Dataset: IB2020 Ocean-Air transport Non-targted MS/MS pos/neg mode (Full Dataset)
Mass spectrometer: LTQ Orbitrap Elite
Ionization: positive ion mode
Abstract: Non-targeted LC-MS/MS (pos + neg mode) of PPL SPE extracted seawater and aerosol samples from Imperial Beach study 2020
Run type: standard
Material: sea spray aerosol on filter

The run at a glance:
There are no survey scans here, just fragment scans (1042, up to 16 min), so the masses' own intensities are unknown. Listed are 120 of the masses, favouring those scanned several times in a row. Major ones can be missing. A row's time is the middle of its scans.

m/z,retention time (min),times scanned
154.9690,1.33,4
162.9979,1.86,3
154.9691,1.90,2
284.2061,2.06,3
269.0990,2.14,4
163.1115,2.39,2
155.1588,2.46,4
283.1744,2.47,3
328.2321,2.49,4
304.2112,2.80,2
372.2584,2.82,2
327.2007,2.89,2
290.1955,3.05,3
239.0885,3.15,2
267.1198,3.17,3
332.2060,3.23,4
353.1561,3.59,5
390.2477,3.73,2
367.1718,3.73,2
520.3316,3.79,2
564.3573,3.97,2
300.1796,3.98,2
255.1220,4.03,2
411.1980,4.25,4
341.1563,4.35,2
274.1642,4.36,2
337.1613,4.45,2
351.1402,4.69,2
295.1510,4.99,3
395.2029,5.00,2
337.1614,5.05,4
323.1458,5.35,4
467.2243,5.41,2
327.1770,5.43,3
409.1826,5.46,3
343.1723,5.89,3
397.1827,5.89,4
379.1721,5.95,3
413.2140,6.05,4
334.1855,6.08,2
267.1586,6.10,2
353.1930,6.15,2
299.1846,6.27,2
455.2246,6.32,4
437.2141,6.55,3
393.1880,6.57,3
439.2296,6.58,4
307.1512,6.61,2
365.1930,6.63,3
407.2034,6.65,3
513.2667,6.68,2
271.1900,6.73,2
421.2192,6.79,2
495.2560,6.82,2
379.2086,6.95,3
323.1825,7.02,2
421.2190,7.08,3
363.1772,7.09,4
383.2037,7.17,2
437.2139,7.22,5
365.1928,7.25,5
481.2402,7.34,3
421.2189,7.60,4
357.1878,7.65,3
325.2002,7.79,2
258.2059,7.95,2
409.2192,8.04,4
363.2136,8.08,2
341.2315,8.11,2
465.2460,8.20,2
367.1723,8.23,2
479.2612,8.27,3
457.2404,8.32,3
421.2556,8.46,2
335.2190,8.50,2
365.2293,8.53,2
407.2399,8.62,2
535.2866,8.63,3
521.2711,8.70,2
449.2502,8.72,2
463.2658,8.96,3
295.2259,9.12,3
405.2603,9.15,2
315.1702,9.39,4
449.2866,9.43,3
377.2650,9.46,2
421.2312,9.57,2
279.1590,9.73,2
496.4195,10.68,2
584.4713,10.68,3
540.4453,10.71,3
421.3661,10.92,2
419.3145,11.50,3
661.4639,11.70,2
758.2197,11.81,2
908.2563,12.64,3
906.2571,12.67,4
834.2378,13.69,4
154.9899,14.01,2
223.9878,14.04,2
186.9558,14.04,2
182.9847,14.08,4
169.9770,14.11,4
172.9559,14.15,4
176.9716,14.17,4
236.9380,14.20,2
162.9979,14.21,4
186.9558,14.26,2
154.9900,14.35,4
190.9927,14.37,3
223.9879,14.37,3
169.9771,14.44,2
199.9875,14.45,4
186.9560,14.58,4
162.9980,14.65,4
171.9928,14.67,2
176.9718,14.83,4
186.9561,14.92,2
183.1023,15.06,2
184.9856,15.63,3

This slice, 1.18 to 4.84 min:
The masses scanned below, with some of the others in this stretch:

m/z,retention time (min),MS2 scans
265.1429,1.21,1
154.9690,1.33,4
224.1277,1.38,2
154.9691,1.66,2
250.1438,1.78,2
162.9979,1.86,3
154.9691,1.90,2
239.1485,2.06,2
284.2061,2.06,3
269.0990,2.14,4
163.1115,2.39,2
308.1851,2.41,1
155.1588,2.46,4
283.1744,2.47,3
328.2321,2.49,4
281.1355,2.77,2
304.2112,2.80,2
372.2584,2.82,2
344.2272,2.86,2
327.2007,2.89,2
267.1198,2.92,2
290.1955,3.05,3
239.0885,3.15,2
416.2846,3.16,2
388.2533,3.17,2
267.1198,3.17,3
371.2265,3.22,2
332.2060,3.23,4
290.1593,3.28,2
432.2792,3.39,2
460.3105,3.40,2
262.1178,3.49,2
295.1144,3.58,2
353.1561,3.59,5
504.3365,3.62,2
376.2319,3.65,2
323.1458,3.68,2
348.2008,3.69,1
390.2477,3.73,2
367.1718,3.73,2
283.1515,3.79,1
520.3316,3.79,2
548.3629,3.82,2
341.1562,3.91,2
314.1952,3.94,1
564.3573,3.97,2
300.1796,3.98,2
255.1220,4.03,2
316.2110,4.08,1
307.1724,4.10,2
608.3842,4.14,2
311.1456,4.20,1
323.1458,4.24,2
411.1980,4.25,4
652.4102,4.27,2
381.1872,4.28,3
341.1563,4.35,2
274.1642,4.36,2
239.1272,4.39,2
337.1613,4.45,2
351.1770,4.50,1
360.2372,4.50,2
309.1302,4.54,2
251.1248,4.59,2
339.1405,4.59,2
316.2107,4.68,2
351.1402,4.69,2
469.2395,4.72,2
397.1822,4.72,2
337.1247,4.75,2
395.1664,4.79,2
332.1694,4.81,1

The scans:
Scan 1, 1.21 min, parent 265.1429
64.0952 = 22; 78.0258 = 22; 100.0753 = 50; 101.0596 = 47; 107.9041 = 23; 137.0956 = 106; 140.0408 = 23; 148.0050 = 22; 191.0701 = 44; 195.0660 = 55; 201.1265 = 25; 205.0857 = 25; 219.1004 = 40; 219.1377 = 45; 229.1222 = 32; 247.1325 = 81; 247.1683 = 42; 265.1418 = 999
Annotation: Likely formula C15H20O4 ([M+H]+, ion C15H21O4+). (p = 0.83).
Peak assignments:
  101.0596 = C5H9O2+
  137.0956 = C9H13O+
  191.0701 = C11H11O3+ (loss of C4H10O)
  201.1265 = C14H17O+ (loss of CH2O2 + H2O)
  205.0857 = C12H13O3+ (loss of C3H8O)
  219.1004 = C13H15O3+ (loss of C2H6O)
  219.1377 = C14H19O2+ (loss of CH2O2)
  229.1222 = C15H17O2+ (loss of 2 H2O)
  247.1325 = C15H19O3+ (loss of H2O)
  265.1418 = C15H21O4+ (precursor)

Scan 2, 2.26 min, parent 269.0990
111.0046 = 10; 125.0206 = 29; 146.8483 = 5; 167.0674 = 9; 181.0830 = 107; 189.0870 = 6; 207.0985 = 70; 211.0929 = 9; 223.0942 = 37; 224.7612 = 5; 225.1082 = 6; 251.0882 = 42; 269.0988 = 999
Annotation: Likely formula C11H18O6 ([M+Na]+, ion C11H18NaO6+). (p = 0.99).
Peak assignments:
  111.0046 = C3H4NaO3+
  125.0206 = C4H6NaO3+
  167.0674 = C7H12NaO3+
  181.0830 = C8H14NaO3+ (loss of C3H4O3)
  189.0870 = C10H14NaO2+ (loss of CH4O4)
  207.0985 = C10H16NaO3+ (loss of CH2O3)
  211.0929 = C9H16NaO4+ (loss of C2H2O2)
  223.0942 = C10H16NaO4+ (loss of CH2O2)
  225.1082 = C10H18NaO4+ (loss of CO2)
  251.0882 = C11H16NaO5+ (loss of H2O)
  269.0988 = C11H18NaO6+ (precursor)

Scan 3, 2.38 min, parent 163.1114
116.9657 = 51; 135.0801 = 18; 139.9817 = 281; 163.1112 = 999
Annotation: Ion formula probably C11H15O+. A better scan would help confirm this.

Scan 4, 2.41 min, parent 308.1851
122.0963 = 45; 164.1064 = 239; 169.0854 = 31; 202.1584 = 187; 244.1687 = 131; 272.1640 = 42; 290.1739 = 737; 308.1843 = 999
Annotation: Likely formula C17H25NO4 ([M+H]+, ion C17H26NO4+). (p = 0.94).
Peak assignments:
  122.0963 = C8H12N+
  164.1064 = C10H14NO+
  169.0854 = C9H13O3+
  202.1584 = C14H20N+
  244.1687 = C16H22NO+ (loss of CH2O2 + H2O)
  272.1640 = C17H22NO2+ (loss of 2 H2O)
  290.1739 = C17H24NO3+ (loss of H2O)
  308.1843 = C17H26NO4+ (precursor)

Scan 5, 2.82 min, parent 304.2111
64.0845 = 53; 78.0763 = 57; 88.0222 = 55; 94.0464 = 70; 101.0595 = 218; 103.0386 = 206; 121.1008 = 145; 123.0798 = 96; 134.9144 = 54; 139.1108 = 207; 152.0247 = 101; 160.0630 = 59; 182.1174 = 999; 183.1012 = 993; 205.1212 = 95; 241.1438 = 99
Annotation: By mass alone: 121.1008 C9H13+, 103.0386 C4H7O3+.

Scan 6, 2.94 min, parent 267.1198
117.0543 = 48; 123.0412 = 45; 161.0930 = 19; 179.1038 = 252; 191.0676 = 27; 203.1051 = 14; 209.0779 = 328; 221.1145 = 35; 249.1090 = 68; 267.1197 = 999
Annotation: Likely formula C12H20O5 ([M+Na]+, ion C12H20NaO5+). (p = 0.90).
Peak assignments:
  117.0543 = C5H9O3+
  123.0412 = C5H8NaO2+
  161.0930 = C9H14NaO+
  179.1038 = C9H16NaO2+ (loss of C3H4O3)
  191.0676 = C9H12NaO3+ (loss of C3H8O2)
  209.0779 = C9H14NaO4+ (loss of C3H6O)
  221.1145 = C11H18NaO3+ (loss of CH2O2)
  249.1090 = C12H18NaO4+ (loss of H2O)
  267.1197 = C12H20NaO5+ (precursor)

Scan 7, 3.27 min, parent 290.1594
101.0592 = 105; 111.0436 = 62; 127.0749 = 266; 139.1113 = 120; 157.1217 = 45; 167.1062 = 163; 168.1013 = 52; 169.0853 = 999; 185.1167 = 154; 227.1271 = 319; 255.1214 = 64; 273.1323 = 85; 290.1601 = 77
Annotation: Ion formula C13H24NO6+; adduct and structure open. (p = 0.99).
Peak assignments:
  101.0592 = C5H9O2+
  111.0436 = C6H7O2+
  127.0749 = C7H11O2+
  139.1113 = C9H15O+
  157.1217 = C9H17O2+
  167.1062 = C10H15O2+
  168.1013 = C9H14NO2+
  169.0853 = C9H13O3+
  185.1167 = C10H17O3+
  227.1271 = C12H19O4+ (loss of CH5NO2)
  255.1214 = C13H19O5+ (loss of H2O + NH3)
  273.1323 = C13H21O6+ (loss of NH3)
  290.1601 = C13H24NO6+ (precursor)

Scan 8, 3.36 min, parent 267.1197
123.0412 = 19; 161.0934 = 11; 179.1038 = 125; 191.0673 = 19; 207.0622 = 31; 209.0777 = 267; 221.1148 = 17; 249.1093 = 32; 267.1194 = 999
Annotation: Likely formula C12H20O5 ([M+Na]+, ion C12H20NaO5+). (p = 0.91).
Peak assignments:
  123.0412 = C5H8NaO2+
  161.0934 = C9H14NaO+
  179.1038 = C9H16NaO2+ (loss of C3H4O3)
  191.0673 = C9H12NaO3+ (loss of C3H8O2)
  207.0622 = C9H12NaO4+ (loss of C3H8O)
  209.0777 = C9H14NaO4+ (loss of C3H6O)
  221.1148 = C11H18NaO3+ (loss of CH2O2)
  249.1093 = C12H18NaO4+ (loss of H2O)
  267.1194 = C12H20NaO5+ (precursor)

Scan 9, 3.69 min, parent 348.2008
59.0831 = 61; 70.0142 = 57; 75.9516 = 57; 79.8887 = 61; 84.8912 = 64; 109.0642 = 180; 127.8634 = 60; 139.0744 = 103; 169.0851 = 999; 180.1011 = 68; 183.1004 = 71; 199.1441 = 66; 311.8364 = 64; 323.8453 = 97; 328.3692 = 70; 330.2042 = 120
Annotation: Likely formula C16H26O7 ([M+NH4]+, ion C16H30NO7+). A better scan would help confirm this. (p = 0.88).
Peak assignments:
  109.0642 = C7H9O+
  139.0744 = C8H11O2+
  169.0851 = C9H13O3+
  180.1011 = C10H14NO2+
  183.1004 = C10H15O3+

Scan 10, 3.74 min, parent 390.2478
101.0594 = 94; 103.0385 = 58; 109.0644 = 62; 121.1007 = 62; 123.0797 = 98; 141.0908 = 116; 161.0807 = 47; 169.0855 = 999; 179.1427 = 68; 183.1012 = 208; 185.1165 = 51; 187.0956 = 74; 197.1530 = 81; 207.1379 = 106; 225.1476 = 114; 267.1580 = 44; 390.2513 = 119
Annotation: Ion formula probably C19H36NO7+. (p = 0.81).
Peak assignments:
  101.0594 = C5H9O2+
  103.0385 = C4H7O3+
  109.0644 = C7H9O+
  121.1007 = C9H13+
  141.0908 = C8H13O2+
  161.0807 = C7H13O4+
  169.0855 = C9H13O3+
  179.1427 = C12H19O+
  183.1012 = C10H15O3+
  185.1165 = C10H17O3+
  187.0956 = C9H15O4+
  197.1530 = C12H21O2+
  207.1379 = C13H19O2+
  225.1476 = C13H21O3+
  390.2513 = C19H36NO7+ (precursor)

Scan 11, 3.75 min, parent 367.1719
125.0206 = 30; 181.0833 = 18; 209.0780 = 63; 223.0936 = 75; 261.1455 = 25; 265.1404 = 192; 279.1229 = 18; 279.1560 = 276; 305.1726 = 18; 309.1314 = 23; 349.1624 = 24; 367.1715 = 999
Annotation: Likely formula C17H28O7 ([M+Na]+, ion C17H28NaO7+). (p = 0.91).
Peak assignments:
  125.0206 = C4H6NaO3+
  181.0833 = C8H14NaO3+
  209.0780 = C9H14NaO4+
  223.0936 = C10H16NaO4+
  279.1229 = C15H19O5+
  305.1726 = C16H26NaO4+ (loss of CH2O3)
  349.1624 = C17H26NaO6+ (loss of H2O)
  367.1715 = C17H28NaO7+ (precursor)

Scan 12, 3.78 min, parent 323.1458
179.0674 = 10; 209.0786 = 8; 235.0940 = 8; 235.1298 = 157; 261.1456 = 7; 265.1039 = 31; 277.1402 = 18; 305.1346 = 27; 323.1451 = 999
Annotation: Likely formula C15H24O6 ([M+Na]+, ion C15H24NaO6+). (p = 0.92).
Peak assignments:
  179.0674 = C8H12NaO3+
  235.1298 = C12H20NaO3+ (loss of C3H4O3)
  261.1456 = C14H22NaO3+ (loss of CH2O3)
  265.1039 = C12H18NaO5+ (loss of C3H6O)
  277.1402 = C14H22NaO4+ (loss of CH2O2)
  305.1346 = C15H22NaO5+ (loss of H2O)
  323.1451 = C15H24NaO6+ (precursor)

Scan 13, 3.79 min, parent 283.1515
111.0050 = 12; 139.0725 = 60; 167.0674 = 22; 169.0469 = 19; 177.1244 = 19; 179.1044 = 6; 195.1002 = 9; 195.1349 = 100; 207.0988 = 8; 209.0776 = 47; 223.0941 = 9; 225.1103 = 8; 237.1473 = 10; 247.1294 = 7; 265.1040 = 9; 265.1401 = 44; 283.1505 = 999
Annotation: Ion formula probably C13H24NaO5+. (p = 0.81).
Peak assignments:
  111.0050 = C3H4NaO3+
  139.0725 = C6H12NaO2+
  167.0674 = C7H12NaO3+
  169.0469 = C6H10NaO4+
  177.1244 = C10H18NaO+
  179.1044 = C9H16NaO2+
  195.1002 = C11H15O3+
  195.1349 = C10H20NaO2+ (loss of C3H4O3)
  207.0988 = C10H16NaO3+ (loss of C3H8O2)
  209.0776 = C9H14NaO4+ (loss of C4H10O)
  223.0941 = C10H16NaO4+ (loss of C3H8O)
  265.1401 = C13H22NaO4+ (loss of H2O)
  283.1505 = C13H24NaO5+ (precursor)

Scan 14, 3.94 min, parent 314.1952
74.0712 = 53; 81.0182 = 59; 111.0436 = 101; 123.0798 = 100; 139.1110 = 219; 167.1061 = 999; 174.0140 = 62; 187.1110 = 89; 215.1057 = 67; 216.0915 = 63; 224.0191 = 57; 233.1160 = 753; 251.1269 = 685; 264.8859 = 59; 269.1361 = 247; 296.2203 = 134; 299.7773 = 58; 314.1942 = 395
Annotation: Ion formula probably C16H28NO5+. (p = 0.61).
Peak assignments:
  111.0436 = C6H7O2+
  139.1110 = C9H15O+
  167.1061 = C10H15O2+
  187.1110 = C13H15O+
  215.1057 = C14H15O2+
  233.1160 = C14H17O3+
  251.1269 = C14H19O4+
  269.1361 = C14H21O5+ (loss of C2H7N)
  314.1942 = C16H28NO5+ (precursor)

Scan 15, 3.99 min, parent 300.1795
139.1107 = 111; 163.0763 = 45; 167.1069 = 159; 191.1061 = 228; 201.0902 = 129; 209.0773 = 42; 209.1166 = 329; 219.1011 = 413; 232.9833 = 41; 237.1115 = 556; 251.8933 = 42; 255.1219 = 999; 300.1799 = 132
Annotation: Ion formula C15H26NO5+; adduct and structure open. (p = 0.99).
Peak assignments:
  139.1107 = C9H15O+
  167.1069 = C10H15O2+
  191.1061 = C12H15O2+
  201.0902 = C13H13O2+
  209.1166 = C12H17O3+ (loss of C3H9NO2)
  219.1011 = C13H15O3+
  237.1115 = C13H17O4+
  255.1219 = C13H19O5+ (loss of C2H7N)
  300.1799 = C15H26NO5+ (precursor)

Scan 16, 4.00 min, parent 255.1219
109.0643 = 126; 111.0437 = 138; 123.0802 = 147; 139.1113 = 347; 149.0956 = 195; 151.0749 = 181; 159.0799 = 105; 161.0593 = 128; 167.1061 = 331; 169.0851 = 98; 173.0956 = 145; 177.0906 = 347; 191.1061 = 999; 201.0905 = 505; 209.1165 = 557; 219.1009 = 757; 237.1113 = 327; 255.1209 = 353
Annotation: Ion formula C13H19O5+; adduct and structure open. (p = 1.00).
Peak assignments:
  109.0643 = C7H9O+
  111.0437 = C6H7O2+
  139.1113 = C9H15O+
  149.0956 = C10H13O+
  151.0749 = C9H11O2+
  159.0799 = C11H11O+
  161.0593 = C10H9O2+
  167.1061 = C10H15O2+ (loss of C3H4O3)
  169.0851 = C9H13O3+ (loss of C4H6O2)
  173.0956 = C12H13O+
  177.0906 = C11H13O2+ (loss of C2H6O3)
  191.1061 = C12H15O2+ (loss of CH2O2 + H2O)
  201.0905 = C13H13O2+ (loss of 3 H2O)
  209.1165 = C12H17O3+ (loss of CH2O2)
  219.1009 = C13H15O3+ (loss of 2 H2O)
  237.1113 = C13H17O4+ (loss of H2O)
  255.1209 = C13H19O5+ (precursor)

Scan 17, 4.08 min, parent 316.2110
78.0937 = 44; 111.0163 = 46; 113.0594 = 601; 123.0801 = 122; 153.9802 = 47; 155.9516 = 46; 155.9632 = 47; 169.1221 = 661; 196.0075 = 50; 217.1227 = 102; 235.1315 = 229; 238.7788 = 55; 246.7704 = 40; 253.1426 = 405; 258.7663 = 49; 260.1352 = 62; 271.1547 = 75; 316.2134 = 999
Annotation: Ranked ion formulas (unconfirmed): C16H30NO5+, score 0.70. Top candidate: [M+H]+ of C16H29NO5. Assuming C16H30NO5+: fragments: 271.1547 C14H23O5+, 253.1426 C14H21O4+, 235.1315 C14H19O3+, 217.1227 C14H17O2+, 169.1221 C10H17O2+, 113.0594 C6H9O2+.

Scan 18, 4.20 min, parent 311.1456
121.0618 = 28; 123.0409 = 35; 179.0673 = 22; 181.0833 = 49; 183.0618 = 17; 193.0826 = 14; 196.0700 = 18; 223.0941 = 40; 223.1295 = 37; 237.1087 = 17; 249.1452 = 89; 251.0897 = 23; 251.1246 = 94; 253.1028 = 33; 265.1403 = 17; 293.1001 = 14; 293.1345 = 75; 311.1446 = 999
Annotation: Likely formula C14H24O6 ([M+Na]+, ion C14H24NaO6+). (p = 0.97).
Peak assignments:
  121.0618 = C6H10NaO+
  123.0409 = C5H8NaO2+
  179.0673 = C8H12NaO3+
  181.0833 = C8H14NaO3+
  183.0618 = C7H12NaO4+
  193.0826 = C9H14NaO3+
  223.1295 = C11H20NaO3+ (loss of C3H4O3)
  237.1087 = C11H18NaO4+ (loss of C3H6O2)
  249.1452 = C13H22NaO3+ (loss of CH2O3)
  251.0897 = C11H16NaO5+ (loss of C3H8O)
  251.1246 = C12H20NaO4+ (loss of C2H4O2)
  253.1028 = C11H18NaO5+ (loss of C3H6O)
  265.1403 = C13H22NaO4+ (loss of CH2O2)
  293.1345 = C14H22NaO5+ (loss of H2O)
  311.1446 = C14H24NaO6+ (precursor)

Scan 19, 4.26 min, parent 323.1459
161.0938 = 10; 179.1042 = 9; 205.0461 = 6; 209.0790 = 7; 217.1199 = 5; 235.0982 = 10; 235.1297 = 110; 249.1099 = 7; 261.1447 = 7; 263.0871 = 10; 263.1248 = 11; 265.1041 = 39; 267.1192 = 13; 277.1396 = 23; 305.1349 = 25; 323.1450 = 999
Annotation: Likely formula C15H24O6 ([M+Na]+, ion C15H24NaO6+). (p = 0.90).
Peak assignments:
  161.0938 = C9H14NaO+
  179.1042 = C9H16NaO2+
  205.0461 = C9H10NaO4+
  235.1297 = C12H20NaO3+ (loss of C3H4O3)
  261.1447 = C14H22NaO3+ (loss of CH2O3)
  263.0871 = C12H16NaO5+ (loss of C3H8O)
  263.1248 = C13H20NaO4+ (loss of C2H4O2)
  267.1192 = C12H20NaO5+ (loss of C3H4O)
  277.1396 = C14H22NaO4+ (loss of CH2O2)
  305.1349 = C15H22NaO5+ (loss of H2O)
  323.1450 = C15H24NaO6+ (precursor)

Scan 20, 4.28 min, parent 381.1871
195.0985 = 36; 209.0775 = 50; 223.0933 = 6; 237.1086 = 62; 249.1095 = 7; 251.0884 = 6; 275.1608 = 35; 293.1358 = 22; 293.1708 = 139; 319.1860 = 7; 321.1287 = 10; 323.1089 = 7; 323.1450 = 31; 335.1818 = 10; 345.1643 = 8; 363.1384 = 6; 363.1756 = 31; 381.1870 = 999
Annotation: Likely formula C18H30O7 ([M+Na]+, ion C18H30NaO7+). (p = 0.84).
Peak assignments:
  195.0985 = C9H16NaO3+
  209.0775 = C9H14NaO4+
  223.0933 = C10H16NaO4+
  237.1086 = C11H18NaO4+
  249.1095 = C12H18NaO4+
  251.0884 = C11H16NaO5+
  275.1608 = C15H24NaO3+
  293.1708 = C15H26NaO4+ (loss of C3H4O3)
  319.1860 = C17H28NaO4+ (loss of CH2O3)
  321.1287 = C15H22NaO6+ (loss of C3H8O)
  323.1089 = C14H20NaO7+ (loss of C4H10)
  323.1450 = C15H24NaO6+ (loss of C3H6O)
  335.1818 = C17H28NaO5+ (loss of CH2O2)
  363.1756 = C18H28NaO6+ (loss of H2O)
  381.1870 = C18H30NaO7+ (precursor)

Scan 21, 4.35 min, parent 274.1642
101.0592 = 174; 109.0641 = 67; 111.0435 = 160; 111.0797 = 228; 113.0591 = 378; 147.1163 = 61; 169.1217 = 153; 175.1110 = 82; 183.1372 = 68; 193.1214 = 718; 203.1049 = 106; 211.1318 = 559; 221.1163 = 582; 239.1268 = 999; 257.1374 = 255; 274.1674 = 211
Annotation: Ion formula C13H24NO5+; adduct and structure open. (p = 1.00).
Peak assignments:
  101.0592 = C5H9O2+
  109.0641 = C7H9O+
  111.0435 = C6H7O2+
  111.0797 = C7H11O+
  113.0591 = C6H9O2+
  147.1163 = C11H15+
  169.1217 = C10H17O2+
  175.1110 = C12H15O+
  183.1372 = C11H19O2+ (loss of C2H5NO3)
  193.1214 = C12H17O2+
  203.1049 = C13H15O2+
  211.1318 = C12H19O3+ (loss of CH5NO2)
  221.1163 = C13H17O3+ (loss of 2 H2O + NH3)
  239.1268 = C13H19O4+ (loss of H2O + NH3)
  257.1374 = C13H21O5+ (loss of NH3)

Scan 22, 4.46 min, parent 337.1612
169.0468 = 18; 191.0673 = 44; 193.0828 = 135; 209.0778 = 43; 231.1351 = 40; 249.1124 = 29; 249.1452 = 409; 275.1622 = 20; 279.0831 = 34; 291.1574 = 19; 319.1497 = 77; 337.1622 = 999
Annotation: Likely formula C16H26O6 ([M+Na]+, ion C16H26NaO6+). (p = 0.87).
Peak assignments:
  169.0468 = C6H10NaO4+
  191.0673 = C9H12NaO3+
  193.0828 = C9H14NaO3+
  209.0778 = C9H14NaO4+
  231.1351 = C13H20NaO2+
  249.1124 = C14H17O4+
  249.1452 = C13H22NaO3+ (loss of C3H4O3)
  275.1622 = C15H24NaO3+ (loss of CH2O3)
  279.0831 = C12H16NaO6+ (loss of C4H10)
  291.1574 = C15H24NaO4+ (loss of CH2O2)
  319.1497 = C16H24NaO5+ (loss of H2O)
  337.1622 = C16H26NaO6+ (precursor)

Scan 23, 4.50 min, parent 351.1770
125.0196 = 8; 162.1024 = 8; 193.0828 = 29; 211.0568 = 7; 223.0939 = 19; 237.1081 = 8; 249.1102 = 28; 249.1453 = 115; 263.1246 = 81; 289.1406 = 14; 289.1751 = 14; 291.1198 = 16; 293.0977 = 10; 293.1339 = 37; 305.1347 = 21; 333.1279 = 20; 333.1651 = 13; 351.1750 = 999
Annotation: Ion formula probably C17H28NaO6+. This spectrum alone may not be enough to confirm it. (p = 0.70).
Peak assignments:
  125.0196 = C4H6NaO3+
  193.0828 = C9H14NaO3+
  211.0568 = C8H12NaO5+
  237.1081 = C11H18NaO4+
  249.1453 = C13H22NaO3+
  263.1246 = C13H20NaO4+ (loss of C4H8O2)
  289.1751 = C16H26NaO3+ (loss of CH2O3)
  291.1198 = C14H20NaO5+ (loss of C3H8O)
  293.0977 = C13H18NaO6+ (loss of C4H10)
  293.1339 = C14H22NaO5+ (loss of C3H6O)
  305.1347 = C15H22NaO5+ (loss of C2H6O)
  333.1651 = C17H26NaO5+ (loss of H2O)
  351.1750 = C17H28NaO6+ (precursor)

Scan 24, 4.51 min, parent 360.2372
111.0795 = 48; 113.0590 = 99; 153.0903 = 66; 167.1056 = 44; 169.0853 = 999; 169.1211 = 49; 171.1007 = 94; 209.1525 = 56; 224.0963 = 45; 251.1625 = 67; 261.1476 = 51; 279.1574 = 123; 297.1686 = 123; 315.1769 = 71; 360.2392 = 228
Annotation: Ion formula C18H34NO6+; adduct and structure open. (p = 0.94).
Peak assignments:
  111.0795 = C7H11O+
  113.0590 = C6H9O2+
  153.0903 = C9H13O2+
  167.1056 = C10H15O2+
  169.0853 = C9H13O3+
  169.1211 = C10H17O2+
  171.1007 = C9H15O3+
  209.1525 = C13H21O2+
  251.1625 = C15H23O3+
  261.1476 = C16H21O3+
  279.1574 = C16H23O4+
  297.1686 = C16H25O5+
  315.1769 = C16H27O6+ (loss of C2H7N)
  360.2392 = C18H34NO6+ (precursor)

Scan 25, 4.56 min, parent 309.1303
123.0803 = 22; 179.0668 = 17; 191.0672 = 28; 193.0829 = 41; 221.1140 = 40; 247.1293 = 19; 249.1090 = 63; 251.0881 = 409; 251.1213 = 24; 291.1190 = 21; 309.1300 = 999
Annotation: Likely formula C14H22O6 ([M+Na]+, ion C14H22NaO6+). (p = 0.95).
Peak assignments:
  179.0668 = C8H12NaO3+
  191.0672 = C9H12NaO3+
  193.0829 = C9H14NaO3+
  221.1140 = C11H18NaO3+ (loss of C3H4O3)
  247.1293 = C13H20NaO3+ (loss of CH2O3)
  249.1090 = C12H18NaO4+ (loss of C2H4O2)
  251.0881 = C11H16NaO5+ (loss of C3H6O)
  291.1190 = C14H20NaO5+ (loss of H2O)
  309.1300 = C14H22NaO6+ (precursor)

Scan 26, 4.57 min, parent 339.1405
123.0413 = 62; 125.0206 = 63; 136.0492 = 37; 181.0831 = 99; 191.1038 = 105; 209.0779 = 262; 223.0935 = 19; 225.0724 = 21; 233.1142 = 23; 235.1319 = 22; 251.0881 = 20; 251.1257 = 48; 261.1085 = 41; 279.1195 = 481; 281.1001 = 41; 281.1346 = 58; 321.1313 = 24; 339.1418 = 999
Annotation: Likely formula C15H24O7 ([M+Na]+, ion C15H24NaO7+). (p = 0.94).
Peak assignments:
  123.0413 = C5H8NaO2+
  125.0206 = C4H6NaO3+
  181.0831 = C8H14NaO3+
  191.1038 = C10H16NaO2+
  209.0779 = C9H14NaO4+
  223.0935 = C10H16NaO4+
  225.0724 = C9H14NaO5+
  233.1142 = C12H18NaO3+
  235.1319 = C14H19O3+
  251.0881 = C11H16NaO5+ (loss of C4H8O2)
  261.1085 = C13H18NaO4+ (loss of C2H6O3)
  279.1195 = C13H20NaO5+ (loss of C2H4O2)
  281.1346 = C13H22NaO5+ (loss of C2H2O2)
  321.1313 = C15H22NaO6+ (loss of H2O)
  339.1418 = C15H24NaO7+ (precursor)

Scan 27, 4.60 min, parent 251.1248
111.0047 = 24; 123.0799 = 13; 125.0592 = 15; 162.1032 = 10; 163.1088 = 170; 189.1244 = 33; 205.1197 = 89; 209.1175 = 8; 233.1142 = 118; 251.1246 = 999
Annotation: Likely formula C12H20O4 ([M+Na]+, ion C12H20NaO4+). (p = 0.96).
Peak assignments:
  111.0047 = C3H4NaO3+
  125.0592 = C7H9O2+
  163.1088 = C9H16NaO+ (loss of C3H4O3)
  189.1244 = C11H18NaO+ (loss of CH2O3)
  205.1197 = C11H18NaO2+ (loss of CH2O2)
  209.1175 = C12H17O3+
  233.1142 = C12H18NaO3+ (loss of H2O)
  251.1246 = C12H20NaO4+ (precursor)

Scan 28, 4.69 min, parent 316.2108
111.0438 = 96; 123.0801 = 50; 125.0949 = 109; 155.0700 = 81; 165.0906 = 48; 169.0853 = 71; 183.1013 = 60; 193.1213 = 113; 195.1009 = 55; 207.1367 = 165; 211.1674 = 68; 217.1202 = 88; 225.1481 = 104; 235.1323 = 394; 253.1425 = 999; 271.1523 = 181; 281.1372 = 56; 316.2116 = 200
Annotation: Likely formula C16H26O5 ([M+NH4]+, ion C16H30NO5+). (p = 0.74).
Peak assignments:
  111.0438 = C6H7O2+
  125.0949 = C8H13O+
  155.0700 = C8H11O3+
  165.0906 = C10H13O2+
  169.0853 = C9H13O3+
  183.1013 = C10H15O3+
  207.1367 = C13H19O2+
  211.1674 = C13H23O2+
  217.1202 = C14H17O2+
  225.1481 = C13H21O3+ (loss of C3H9NO2)
  235.1323 = C14H19O3+
  253.1425 = C14H21O4+
  271.1523 = C14H23O5+ (loss of C2H7N)
  316.2116 = C16H30NO5+ (precursor)

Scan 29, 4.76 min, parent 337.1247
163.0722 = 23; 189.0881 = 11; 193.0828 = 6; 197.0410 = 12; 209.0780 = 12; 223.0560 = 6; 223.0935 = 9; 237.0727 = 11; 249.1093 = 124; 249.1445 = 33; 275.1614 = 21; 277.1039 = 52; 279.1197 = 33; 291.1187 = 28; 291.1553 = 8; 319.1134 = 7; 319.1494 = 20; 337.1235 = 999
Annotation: Likely formula C15H22O7 ([M+Na]+, ion C15H22NaO7+). (p = 0.94).
Peak assignments:
  163.0722 = C8H12NaO2+
  189.0881 = C10H14NaO2+
  193.0828 = C9H14NaO3+
  197.0410 = C7H10NaO5+
  209.0780 = C9H14NaO4+
  223.0560 = C9H12NaO5+
  223.0935 = C10H16NaO4+
  237.0727 = C10H14NaO5+
  249.1445 = C13H22NaO3+ (loss of C2O4)
  277.1039 = C13H18NaO5+ (loss of C2H4O2)
  291.1187 = C14H20NaO5+ (loss of CH2O2)
  319.1134 = C15H20NaO6+ (loss of H2O)
  337.1235 = C15H22NaO7+ (precursor)

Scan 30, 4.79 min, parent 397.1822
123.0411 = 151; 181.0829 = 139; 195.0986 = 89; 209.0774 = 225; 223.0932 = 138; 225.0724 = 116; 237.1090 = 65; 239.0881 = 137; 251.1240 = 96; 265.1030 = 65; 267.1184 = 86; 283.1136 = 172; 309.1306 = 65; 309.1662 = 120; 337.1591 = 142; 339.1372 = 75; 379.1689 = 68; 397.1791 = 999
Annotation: Likely formula C18H30O8 ([M+Na]+, ion C18H30NaO8+). A better scan would help confirm this. (p = 0.82).
Peak assignments:
  123.0411 = C5H8NaO2+
  181.0829 = C8H14NaO3+
  195.0986 = C9H16NaO3+
  209.0774 = C9H14NaO4+
  223.0932 = C10H16NaO4+
  225.0724 = C9H14NaO5+
  237.1090 = C11H18NaO4+
  239.0881 = C10H16NaO5+
  251.1240 = C12H20NaO4+
  265.1030 = C12H18NaO5+
  267.1184 = C12H20NaO5+
  283.1136 = C12H20NaO6+
  337.1591 = C16H26NaO6+ (loss of C2H4O2)
  379.1689 = C18H28NaO7+ (loss of H2O)
  397.1791 = C18H30NaO8+ (precursor)

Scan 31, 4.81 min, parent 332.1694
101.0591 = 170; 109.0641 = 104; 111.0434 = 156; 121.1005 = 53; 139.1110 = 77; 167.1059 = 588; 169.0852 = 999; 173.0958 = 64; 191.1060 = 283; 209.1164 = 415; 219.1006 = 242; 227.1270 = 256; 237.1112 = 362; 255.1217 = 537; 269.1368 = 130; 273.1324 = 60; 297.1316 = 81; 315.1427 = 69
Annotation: Comes out with scan 29, and together they fit one molecule, C15H22O7, as [M+Na]+ there and [M+NH4]+ here. The ion is then C15H26NO7+.
Peak assignments:
  101.0591 = C5H9O2+
  109.0641 = C7H9O+
  111.0434 = C6H7O2+
  121.1005 = C9H13+
  139.1110 = C9H15O+
  167.1059 = C10H15O2+
  169.0852 = C9H13O3+
  173.0958 = C12H13O+
  191.1060 = C12H15O2+
  209.1164 = C12H17O3+
  219.1006 = C13H15O3+
  227.1270 = C12H19O4+
  237.1112 = C13H17O4+
  255.1217 = C13H19O5+ (loss of C2H7NO2)
  269.1368 = C14H21O5+ (loss of CH5NO2)
  273.1324 = C13H21O6+ (loss of C2H5NO)
  297.1316 = C15H21O6+ (loss of H2O + NH3)
  315.1427 = C15H23O7+ (loss of NH3)

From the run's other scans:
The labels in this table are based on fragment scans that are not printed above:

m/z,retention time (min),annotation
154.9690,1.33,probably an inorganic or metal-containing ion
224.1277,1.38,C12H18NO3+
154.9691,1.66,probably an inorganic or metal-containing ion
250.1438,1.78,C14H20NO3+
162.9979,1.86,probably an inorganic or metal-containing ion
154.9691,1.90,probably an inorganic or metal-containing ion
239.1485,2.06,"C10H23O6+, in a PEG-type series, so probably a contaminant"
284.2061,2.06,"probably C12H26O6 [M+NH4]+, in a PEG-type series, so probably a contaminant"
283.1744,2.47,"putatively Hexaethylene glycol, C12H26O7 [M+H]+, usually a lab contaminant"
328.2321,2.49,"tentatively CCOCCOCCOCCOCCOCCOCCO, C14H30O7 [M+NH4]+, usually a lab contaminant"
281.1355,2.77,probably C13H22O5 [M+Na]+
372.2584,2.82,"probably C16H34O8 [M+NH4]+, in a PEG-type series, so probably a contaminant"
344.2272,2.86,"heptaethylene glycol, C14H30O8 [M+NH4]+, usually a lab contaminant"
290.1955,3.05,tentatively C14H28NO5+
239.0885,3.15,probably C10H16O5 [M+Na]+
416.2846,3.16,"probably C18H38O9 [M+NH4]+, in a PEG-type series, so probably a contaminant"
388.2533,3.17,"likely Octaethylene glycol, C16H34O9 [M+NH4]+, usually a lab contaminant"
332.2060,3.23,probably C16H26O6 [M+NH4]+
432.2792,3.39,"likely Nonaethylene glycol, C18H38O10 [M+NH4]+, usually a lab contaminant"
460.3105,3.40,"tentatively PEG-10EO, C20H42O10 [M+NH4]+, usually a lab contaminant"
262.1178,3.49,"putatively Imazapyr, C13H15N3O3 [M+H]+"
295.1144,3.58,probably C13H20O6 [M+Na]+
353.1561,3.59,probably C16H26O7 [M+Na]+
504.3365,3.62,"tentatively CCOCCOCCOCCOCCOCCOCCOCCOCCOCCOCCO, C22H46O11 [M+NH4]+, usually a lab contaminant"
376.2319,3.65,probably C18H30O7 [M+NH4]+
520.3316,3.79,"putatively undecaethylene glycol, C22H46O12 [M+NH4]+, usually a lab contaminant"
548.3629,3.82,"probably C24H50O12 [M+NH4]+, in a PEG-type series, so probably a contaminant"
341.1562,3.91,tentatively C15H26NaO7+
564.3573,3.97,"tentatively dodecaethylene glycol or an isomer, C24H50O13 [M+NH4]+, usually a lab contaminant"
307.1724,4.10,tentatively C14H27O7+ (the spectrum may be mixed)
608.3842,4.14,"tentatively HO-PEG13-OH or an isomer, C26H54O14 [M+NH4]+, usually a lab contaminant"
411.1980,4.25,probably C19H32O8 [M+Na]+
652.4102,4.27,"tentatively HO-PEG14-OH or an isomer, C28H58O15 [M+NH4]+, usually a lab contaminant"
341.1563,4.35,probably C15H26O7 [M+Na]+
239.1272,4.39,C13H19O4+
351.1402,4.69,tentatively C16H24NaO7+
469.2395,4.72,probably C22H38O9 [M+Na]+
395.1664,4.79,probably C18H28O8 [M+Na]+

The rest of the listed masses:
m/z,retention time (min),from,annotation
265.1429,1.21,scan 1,probably C15H20O4 [M+H]+
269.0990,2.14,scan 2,probably C11H18O6 [M+Na]+
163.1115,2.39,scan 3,tentatively C11H15O+
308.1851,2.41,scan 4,probably C17H25NO4 [M+H]+
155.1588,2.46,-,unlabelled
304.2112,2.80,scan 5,unlabelled
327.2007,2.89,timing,"probably [M+H]+ of the molecule that gives 344.2272 (heptaethylene glycol), usually a lab contaminant"
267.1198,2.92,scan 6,probably C12H20O5 [M+Na]+
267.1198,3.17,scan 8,probably C12H20O5 [M+Na]+
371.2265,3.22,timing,"probably [M+H]+ of the molecule that gives 388.2533 (likely Octaethylene glycol), usually a lab contaminant"
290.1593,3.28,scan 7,C13H24NO6+
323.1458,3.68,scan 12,probably C15H24O6 [M+Na]+
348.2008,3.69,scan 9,probably C16H26O7 [M+NH4]+
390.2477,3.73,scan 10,tentatively C19H36NO7+
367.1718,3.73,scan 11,probably C17H28O7 [M+Na]+
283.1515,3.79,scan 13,tentatively C13H24NaO5+
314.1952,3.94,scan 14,tentatively C16H28NO5+
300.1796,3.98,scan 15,C15H26NO5+
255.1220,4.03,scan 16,C13H19O5+
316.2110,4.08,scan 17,unlabelled
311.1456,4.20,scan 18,probably C14H24O6 [M+Na]+
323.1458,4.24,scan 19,probably C15H24O6 [M+Na]+
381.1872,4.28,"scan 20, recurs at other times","probably C18H30O7 [M+Na]+ (perhaps background, or a peak's tail)"
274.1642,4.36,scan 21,C13H24NO5+
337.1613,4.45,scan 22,probably C16H26O6 [M+Na]+
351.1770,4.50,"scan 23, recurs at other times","tentatively C17H28NaO6+ (perhaps background, or a peak's tail)"
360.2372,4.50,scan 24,C18H34NO6+
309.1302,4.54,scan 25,probably C14H22O6 [M+Na]+
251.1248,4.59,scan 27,probably C12H20O4 [M+Na]+
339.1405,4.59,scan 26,probably C15H24O7 [M+Na]+
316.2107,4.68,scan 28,probably C16H26O5 [M+NH4]+
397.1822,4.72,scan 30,probably C18H30O8 [M+Na]+
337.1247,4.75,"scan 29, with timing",probably [M+Na]+ of the molecule that gives 332.1694 (C15H22O7)
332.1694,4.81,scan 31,probably C15H22O7 [M+NH4]+

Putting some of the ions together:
- At 2.86 min, 2 masses probably come from one molecule, heptaethylene glycol (C14H30O8), usually a lab contaminant: 344.2272 [M+NH4]+ and 327.2007 [M+H]+.
- At 3.17 min, 2 masses probably come from one molecule, likely Octaethylene glycol (C16H34O9), usually a lab contaminant: 388.2533 [M+NH4]+ and 371.2265 [M+H]+.
- At 4.81 min, 2 masses probably come from one molecule, C15H22O7: 332.1694 [M+NH4]+ and 337.1247 [M+Na]+.